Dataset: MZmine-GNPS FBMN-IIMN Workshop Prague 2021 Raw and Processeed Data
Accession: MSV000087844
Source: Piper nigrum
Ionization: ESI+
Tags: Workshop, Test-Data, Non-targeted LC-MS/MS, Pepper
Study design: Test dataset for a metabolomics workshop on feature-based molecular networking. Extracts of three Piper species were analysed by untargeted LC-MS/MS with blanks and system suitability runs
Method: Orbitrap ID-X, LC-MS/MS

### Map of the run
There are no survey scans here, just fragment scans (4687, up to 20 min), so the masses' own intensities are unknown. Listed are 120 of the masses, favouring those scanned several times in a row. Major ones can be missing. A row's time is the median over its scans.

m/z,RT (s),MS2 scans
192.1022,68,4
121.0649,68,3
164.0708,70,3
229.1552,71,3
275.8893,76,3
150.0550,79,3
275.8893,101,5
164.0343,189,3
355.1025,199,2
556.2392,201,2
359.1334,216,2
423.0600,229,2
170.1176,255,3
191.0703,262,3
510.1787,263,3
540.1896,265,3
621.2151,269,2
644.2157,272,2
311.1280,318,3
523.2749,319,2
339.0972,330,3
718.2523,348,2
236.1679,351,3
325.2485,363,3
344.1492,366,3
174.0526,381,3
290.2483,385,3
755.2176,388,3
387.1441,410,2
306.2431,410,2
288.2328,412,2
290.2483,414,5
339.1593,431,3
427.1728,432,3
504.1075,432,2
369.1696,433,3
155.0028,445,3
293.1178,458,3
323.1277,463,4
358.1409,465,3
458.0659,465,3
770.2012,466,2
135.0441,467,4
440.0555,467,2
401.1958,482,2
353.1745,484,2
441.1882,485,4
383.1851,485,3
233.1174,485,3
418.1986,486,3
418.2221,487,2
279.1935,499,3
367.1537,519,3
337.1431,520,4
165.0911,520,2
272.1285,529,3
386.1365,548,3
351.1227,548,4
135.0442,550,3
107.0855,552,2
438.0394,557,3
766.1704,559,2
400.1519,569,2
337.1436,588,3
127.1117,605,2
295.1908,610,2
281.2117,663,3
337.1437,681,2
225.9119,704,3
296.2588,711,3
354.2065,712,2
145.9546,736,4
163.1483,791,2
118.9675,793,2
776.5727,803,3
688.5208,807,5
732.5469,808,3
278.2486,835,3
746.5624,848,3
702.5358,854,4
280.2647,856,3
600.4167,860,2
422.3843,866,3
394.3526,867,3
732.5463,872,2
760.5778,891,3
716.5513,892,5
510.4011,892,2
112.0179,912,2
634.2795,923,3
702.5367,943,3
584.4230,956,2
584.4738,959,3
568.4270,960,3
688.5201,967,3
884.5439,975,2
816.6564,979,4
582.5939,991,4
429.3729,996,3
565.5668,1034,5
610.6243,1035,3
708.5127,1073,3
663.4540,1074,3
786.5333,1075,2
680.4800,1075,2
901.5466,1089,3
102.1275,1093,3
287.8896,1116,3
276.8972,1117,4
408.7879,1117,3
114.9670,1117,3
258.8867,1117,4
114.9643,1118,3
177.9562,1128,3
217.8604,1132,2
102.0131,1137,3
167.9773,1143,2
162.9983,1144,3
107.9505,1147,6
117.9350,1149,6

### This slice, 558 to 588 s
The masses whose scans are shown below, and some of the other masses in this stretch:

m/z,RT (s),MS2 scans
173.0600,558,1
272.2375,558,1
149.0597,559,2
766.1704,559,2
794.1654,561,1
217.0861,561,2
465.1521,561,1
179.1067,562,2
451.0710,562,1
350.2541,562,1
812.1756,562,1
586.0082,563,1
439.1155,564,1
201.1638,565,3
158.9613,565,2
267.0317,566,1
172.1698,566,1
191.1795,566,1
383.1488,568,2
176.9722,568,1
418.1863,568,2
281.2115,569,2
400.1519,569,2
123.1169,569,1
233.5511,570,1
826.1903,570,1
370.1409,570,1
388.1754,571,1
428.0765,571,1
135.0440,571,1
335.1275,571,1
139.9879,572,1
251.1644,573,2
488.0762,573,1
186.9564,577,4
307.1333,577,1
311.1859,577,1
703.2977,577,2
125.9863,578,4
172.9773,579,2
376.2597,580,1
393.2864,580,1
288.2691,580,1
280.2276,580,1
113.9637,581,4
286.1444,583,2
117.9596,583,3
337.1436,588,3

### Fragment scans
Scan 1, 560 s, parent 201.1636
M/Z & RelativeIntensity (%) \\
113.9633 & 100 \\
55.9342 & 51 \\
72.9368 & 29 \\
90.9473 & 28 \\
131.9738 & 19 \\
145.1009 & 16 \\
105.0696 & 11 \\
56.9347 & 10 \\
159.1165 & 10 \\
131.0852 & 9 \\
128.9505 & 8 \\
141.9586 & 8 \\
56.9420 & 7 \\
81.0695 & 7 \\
Best ion formula, uncertain: C15H21+. Some main peaks are unassigned, so the spectrum may be mixed.

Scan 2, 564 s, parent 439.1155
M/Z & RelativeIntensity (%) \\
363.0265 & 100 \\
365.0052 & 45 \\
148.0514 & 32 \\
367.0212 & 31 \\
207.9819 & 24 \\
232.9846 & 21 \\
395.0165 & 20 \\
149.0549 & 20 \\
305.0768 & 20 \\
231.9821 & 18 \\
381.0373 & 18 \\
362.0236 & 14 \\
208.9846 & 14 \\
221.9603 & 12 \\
Composition C22H24KO7+; not identified further. Another ion of the same compound would help confirm this. Some main peaks are unassigned, so the spectrum may be mixed.

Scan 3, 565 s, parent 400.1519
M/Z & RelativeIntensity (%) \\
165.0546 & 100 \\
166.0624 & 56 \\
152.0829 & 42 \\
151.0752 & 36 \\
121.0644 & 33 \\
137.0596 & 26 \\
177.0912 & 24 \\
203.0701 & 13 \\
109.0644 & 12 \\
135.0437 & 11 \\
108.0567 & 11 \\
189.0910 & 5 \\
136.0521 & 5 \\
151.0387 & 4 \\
Formula candidates: C18H27NO7P+, score 0.15. Small ions: 151.0752 C9H11O2+, 137.0596 C8H9O2+, 121.0644 C8H9O+, 109.0644 C7H9O+.

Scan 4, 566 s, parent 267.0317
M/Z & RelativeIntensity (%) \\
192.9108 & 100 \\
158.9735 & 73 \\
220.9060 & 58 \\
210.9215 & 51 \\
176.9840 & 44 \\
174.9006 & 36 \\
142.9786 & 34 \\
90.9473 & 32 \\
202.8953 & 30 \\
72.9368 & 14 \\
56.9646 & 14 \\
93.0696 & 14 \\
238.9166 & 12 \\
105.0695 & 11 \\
Reads as inorganic or metal-containing ion. Confidence 0.80.

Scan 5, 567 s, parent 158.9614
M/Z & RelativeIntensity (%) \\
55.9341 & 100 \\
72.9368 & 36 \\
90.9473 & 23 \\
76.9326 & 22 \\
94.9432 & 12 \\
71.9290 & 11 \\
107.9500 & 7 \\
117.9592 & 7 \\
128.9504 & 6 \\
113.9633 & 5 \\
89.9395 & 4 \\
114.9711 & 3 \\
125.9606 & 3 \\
Reads as salt cluster ion. Confidence 0.80.

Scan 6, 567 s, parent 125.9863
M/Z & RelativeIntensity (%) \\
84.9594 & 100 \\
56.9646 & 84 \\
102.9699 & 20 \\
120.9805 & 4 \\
Likely calcium adduct ion: CaC3H4NO2+. Confidence 0.65.

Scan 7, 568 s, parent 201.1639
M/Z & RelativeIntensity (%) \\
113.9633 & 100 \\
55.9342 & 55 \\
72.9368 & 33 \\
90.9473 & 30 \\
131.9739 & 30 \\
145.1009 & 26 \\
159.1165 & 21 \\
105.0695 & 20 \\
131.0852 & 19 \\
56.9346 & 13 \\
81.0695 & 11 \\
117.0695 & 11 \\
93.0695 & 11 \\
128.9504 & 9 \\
Best ion formula, uncertain: C15H21+. Some main peaks are unassigned, so the spectrum may be mixed.

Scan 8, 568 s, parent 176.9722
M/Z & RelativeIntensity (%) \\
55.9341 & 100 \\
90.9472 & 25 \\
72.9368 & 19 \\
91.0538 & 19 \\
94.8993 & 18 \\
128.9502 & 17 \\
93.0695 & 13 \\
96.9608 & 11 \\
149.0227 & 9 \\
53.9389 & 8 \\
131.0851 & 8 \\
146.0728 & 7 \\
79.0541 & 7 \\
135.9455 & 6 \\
Reads as inorganic or metal-containing ion. Confidence 0.80.

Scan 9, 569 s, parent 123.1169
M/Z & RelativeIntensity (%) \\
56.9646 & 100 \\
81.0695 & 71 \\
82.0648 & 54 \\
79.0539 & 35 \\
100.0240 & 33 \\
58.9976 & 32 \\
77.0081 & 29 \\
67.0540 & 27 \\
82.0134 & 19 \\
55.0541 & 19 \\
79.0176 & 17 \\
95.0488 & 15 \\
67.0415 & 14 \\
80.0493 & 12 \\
Best ion formula, uncertain: C9H15+. Possibly formed in the source.

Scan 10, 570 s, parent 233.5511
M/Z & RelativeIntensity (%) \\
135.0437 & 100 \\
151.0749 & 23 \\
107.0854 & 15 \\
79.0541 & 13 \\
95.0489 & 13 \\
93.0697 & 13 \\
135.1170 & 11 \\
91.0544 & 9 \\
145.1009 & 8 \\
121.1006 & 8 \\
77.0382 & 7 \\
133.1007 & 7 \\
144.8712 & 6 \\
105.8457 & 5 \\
Unassigned.

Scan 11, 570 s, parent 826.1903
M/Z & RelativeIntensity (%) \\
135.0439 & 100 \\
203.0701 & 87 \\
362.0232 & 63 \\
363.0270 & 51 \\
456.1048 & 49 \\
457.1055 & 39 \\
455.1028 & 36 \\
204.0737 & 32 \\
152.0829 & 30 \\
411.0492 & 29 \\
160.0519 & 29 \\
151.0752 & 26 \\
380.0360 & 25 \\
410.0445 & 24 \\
Small ions: 151.0752 C9H11O2+.

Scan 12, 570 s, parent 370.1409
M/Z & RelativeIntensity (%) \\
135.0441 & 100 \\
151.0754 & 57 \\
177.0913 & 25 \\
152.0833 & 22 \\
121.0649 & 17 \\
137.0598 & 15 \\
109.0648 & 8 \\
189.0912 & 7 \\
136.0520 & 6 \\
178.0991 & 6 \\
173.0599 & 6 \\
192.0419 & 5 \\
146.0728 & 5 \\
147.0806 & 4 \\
Formula candidates: C19H20N3O5+, score 0.11; C17H25NO6P+, score 0.08. Small ions: 151.0754 C9H11O2+, 137.0598 C8H9O2+, 121.0649 C8H9O+, 109.0648 C7H9O+.

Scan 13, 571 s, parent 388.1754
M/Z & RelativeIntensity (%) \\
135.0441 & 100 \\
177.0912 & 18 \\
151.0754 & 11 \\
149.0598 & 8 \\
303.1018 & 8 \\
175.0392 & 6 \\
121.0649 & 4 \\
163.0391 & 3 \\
[M+NH4]+ of C21H22O6; best candidate, uncertain: Kusunokinin, COc1ccc(CC2COC(=O)C2Cc2ccc3c(c2)OCO3)cc1OC. Confidence 0.54. Class: Furanoid lignans.
Peak formulas, by exact mass: 303.1018: C20H15O3+ | 177.0912: C11H13O2+ | 175.0392: C10H7O3+ | 151.0754: C9H11O2+ | 149.0598: C9H9O2+ | 135.0441: C8H7O2+ | 121.0649: C8H9O+
Possible structures for C21H22O6 [M+NH4]+ (probability): Kusunokinin, COc1ccc(CC2COC(=O)C2Cc2ccc3c(c2)OCO3)cc1OC, p=54% | none of these, p=46%

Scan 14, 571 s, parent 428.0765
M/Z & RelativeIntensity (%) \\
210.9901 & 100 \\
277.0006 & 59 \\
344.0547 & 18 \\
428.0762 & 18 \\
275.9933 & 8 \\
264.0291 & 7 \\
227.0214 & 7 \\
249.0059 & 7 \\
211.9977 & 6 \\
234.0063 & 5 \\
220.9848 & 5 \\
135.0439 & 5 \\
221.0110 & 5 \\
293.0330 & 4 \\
Formula candidates: C18H20Cl2N3O5+, score 0.09.

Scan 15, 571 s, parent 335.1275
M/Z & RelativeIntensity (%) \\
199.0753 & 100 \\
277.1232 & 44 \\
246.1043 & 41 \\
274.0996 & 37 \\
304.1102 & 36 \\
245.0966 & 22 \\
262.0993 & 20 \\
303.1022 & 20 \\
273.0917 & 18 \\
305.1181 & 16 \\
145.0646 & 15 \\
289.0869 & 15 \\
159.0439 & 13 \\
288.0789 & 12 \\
Composition C21H19O4+; not identified further. Another ion of the same compound would help confirm this.

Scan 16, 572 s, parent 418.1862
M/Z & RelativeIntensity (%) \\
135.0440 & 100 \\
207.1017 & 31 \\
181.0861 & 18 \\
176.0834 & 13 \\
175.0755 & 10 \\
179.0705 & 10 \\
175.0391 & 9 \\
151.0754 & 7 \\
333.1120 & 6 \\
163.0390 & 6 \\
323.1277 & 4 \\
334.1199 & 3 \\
[M+NH4]+ of C22H24O7; best candidate, uncertain: Isoyatein, COc1cc(CC2COC(=O)C2Cc2ccc3c(c2)OCO3)cc(OC)c1OC. Confidence 0.68. Class: Furanoid lignans.
Peak formulas, by exact mass: 333.1120: C21H17O4+ | 207.1017: C12H15O3+ | 181.0861: C10H13O3+ | 179.0705: C10H11O3+ | 176.0834: C11H12O2+• | 175.0755: C11H11O2+ | 175.0391: C10H7O3+ | 163.0390: C9H7O3+ | 151.0754: C9H11O2+ | 135.0440: C8H7O2+
Possible structures for C22H24O7 [M+NH4]+ (probability): Isoyatein, COc1cc(CC2COC(=O)C2Cc2ccc3c(c2)OCO3)cc(OC)c1OC, p=68% | none of these, p=32%

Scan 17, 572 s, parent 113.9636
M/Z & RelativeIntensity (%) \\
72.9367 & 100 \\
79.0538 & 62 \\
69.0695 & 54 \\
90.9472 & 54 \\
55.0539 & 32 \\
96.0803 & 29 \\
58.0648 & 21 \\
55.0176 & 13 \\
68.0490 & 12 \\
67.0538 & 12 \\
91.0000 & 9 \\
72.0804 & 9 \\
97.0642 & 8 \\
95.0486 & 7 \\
Not annotated.

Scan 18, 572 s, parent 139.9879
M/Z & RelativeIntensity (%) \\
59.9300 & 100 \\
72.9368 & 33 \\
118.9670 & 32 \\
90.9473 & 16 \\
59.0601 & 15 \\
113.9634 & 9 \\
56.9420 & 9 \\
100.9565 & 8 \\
Reads as inorganic or metal-containing ion. Confidence 0.80.

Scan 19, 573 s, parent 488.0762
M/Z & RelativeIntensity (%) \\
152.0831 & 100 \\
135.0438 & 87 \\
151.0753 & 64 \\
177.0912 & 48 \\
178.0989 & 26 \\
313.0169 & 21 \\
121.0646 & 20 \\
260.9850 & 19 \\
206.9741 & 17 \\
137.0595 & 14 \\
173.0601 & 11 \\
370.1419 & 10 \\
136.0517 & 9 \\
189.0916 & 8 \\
Small ions: 151.0753 C9H11O2+, 121.0646 C8H9O+.

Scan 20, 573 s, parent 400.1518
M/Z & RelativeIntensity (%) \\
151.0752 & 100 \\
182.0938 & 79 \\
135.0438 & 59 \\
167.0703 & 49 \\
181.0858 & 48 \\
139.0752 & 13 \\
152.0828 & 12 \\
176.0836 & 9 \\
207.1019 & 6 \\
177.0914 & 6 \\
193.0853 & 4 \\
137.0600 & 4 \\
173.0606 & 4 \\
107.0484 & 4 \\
Formula candidates: C18H27NO7P+, score 0.16. Small ions: 167.0703 C9H11O3+, 151.0752 C9H11O2+, 139.0752 C8H11O2+.

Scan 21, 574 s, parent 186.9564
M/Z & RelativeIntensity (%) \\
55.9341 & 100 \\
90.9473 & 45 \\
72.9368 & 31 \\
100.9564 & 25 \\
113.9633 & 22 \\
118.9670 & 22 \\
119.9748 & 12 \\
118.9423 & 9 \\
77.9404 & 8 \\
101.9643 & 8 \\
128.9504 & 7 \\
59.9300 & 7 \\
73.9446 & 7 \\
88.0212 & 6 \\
Reads as inorganic or metal-containing ion. Confidence 0.80.

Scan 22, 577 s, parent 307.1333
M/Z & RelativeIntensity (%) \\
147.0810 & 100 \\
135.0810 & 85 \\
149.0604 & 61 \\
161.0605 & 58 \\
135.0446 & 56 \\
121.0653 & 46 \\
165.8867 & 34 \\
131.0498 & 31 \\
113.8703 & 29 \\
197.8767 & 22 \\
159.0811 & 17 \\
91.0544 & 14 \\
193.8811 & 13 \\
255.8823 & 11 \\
Best ion formula, uncertain: C20H19O3+. Another ion of the same compound would help confirm this.

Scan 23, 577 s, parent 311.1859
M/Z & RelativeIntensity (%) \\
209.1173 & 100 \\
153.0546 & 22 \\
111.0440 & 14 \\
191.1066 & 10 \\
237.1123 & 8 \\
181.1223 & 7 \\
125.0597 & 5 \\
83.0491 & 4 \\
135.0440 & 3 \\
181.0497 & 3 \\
Ion C17H27O5+, likely [M+H]+ of C17H26O5; structure open. Confidence 0.90.
Peak formulas, by exact mass: 237.1123: C13H17O4+ (loss of C4H10O) | 209.1173: C12H17O3+ (loss of C5H10O2) | 191.1066: C12H15O2+ (loss of C5H12O3) | 181.1223: C11H17O2+ (loss of C6H10O3) | 153.0546: C8H9O3+ (loss of C9H18O2) | 125.0597: C7H9O2+ (loss of C10H18O3) | 111.0440: C6H7O2+

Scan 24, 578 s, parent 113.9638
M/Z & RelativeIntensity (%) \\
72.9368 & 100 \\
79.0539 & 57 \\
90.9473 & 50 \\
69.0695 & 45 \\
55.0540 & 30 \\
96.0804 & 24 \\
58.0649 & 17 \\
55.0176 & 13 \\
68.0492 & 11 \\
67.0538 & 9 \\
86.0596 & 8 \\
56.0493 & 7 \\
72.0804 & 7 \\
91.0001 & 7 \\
No annotation.

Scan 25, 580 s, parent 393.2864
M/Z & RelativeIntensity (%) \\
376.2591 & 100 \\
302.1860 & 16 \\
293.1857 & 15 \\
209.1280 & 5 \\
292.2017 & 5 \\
[M+NH4]+ of C21H33N3O3; best candidate, uncertain: CC(C)(C)C(=O)Nc1cc(NC(=O)C(C)(C)C)cc(NC(=O)C(C)(C)C)c1. Confidence 0.65. Class: Benzene and substituted derivatives.
Peak formulas, by exact mass: 376.2591: C21H34N3O3+ (loss of NH3) | 302.1860: C19H26O3+• | 293.1857: C16H25N2O3+ (loss of C5H12N2) | 292.2017: C16H26N3O2+ (loss of C5H11NO) | 209.1280: C11H17N2O2+ (loss of C10H20N2O)
Possible structures for C21H33N3O3 [M+NH4]+ (probability): CC(C)(C)C(=O)Nc1cc(NC(=O)C(C)(C)C)cc(NC(=O)C(C)(C)C)c1, p=65% | N-[3,5-bis(2-methylbutanoylamino)phenyl]-2-methylbutanamide, CCC(C)C(=O)Nc1cc(NC(=O)C(C)CC)cc(NC(=O)C(C)CC)c1, p=5% | none of these, p=30%

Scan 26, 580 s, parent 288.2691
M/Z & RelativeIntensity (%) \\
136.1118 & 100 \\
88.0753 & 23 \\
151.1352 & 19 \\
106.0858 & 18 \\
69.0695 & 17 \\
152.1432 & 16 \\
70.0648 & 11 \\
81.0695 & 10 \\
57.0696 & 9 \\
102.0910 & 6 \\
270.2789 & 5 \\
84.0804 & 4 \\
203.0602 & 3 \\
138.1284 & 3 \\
Best ion formula, uncertain: C20H34N+. Confidence 0.76.
Peak formulas, by exact mass: 152.1432: C10H18N+ (loss of C10H16) | 136.1118: C9H14N+ (loss of C11H20) | 84.0804: C5H10N+ | 81.0695: C6H9+ | 70.0648: C4H8N+ | 69.0695: C5H9+ | 57.0696: C4H9+

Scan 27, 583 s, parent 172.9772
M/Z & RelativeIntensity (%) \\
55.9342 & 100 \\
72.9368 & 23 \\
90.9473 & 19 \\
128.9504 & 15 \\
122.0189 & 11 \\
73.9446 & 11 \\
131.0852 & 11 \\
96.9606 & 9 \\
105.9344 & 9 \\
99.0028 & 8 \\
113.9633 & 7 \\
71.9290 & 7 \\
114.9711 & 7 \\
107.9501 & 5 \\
Reads as inorganic or metal-containing ion. Confidence 0.80.

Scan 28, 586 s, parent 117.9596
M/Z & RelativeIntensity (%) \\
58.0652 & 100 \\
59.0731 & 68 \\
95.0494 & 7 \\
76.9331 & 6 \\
No confident match or formula.

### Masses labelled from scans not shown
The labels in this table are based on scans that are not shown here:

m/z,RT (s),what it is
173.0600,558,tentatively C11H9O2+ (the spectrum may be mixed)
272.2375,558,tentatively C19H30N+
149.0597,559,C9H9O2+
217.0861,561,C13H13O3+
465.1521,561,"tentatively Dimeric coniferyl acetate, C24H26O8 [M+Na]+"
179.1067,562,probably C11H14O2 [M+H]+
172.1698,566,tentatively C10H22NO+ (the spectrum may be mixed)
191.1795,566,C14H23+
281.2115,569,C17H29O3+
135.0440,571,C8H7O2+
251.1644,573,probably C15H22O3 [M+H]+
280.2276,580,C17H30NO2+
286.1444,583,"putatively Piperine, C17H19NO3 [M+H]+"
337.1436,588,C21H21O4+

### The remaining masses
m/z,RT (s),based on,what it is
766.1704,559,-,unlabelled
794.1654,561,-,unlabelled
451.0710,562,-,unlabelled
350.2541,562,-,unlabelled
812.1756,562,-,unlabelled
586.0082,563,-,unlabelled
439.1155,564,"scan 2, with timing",probably [M+K]+ of the molecule that gives 418.1863 (tentatively Isoyatein)
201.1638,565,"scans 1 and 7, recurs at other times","tentatively C15H21+ (the spectrum may be mixed) (perhaps background, or a peak's tail)"
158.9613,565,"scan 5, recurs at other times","probably a salt cluster ion (perhaps background, or a peak's tail)"
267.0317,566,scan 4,probably an inorganic or metal-containing ion
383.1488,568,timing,probably [M+H-H2O]+ of the molecule that gives 418.1863 (tentatively Isoyatein)
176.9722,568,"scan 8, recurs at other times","probably an inorganic or metal-containing ion (perhaps background, or a peak's tail)"
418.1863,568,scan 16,"tentatively Isoyatein, C22H24O7 [M+NH4]+"
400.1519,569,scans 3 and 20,unlabelled
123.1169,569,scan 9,tentatively C9H15+
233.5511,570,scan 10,unlabelled
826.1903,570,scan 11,unlabelled
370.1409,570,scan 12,unlabelled
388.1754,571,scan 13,"tentatively Kusunokinin, C21H22O6 [M+NH4]+"
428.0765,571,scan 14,unlabelled
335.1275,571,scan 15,probably C21H19O4+
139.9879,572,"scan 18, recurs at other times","probably an inorganic or metal-containing ion (perhaps background, or a peak's tail)"
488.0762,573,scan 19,unlabelled
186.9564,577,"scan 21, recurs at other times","probably an inorganic or metal-containing ion (perhaps background, or a peak's tail)"
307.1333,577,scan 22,tentatively C20H19O3+
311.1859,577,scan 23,probably C17H26O5 [M+H]+
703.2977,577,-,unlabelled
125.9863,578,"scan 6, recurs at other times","probably a calcium adduct ion (perhaps background, or a peak's tail)"
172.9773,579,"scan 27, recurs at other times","probably an inorganic or metal-containing ion (perhaps background, or a peak's tail)"
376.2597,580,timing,"probably [M+H]+ of the molecule that gives 393.2864 (C21H33N3O3), usually a lab contaminant"
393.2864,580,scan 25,"tentatively CC(C)(C)C(=O)Nc1cc(NC(=O)C(C)(C)C)cc(NC(=O)C(C)(C)C)c1, C21H33N3O3 [M+NH4]+, usually a lab contaminant"
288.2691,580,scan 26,tentatively C20H34N+
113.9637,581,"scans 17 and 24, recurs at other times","unlabelled (perhaps background, or a peak's tail)"
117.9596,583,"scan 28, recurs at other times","unlabelled (perhaps background, or a peak's tail)"

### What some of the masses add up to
- At 568 s, 3 masses probably come from one molecule, tentatively Isoyatein (C22H24O7): 418.1863 [M+NH4]+, 439.1155 [M+K]+ and 383.1488 [M+H-H2O]+.
- At 580 s, 2 masses probably come from one molecule, tentatively CC(C)(C)C(=O)Nc1cc(NC(=O)C(C)(C)C)cc(NC(=O)C(C)(C)C)c1 (C21H33N3O3), usually a lab contaminant: 393.2864 [M+NH4]+ and 376.2597 [M+H]+.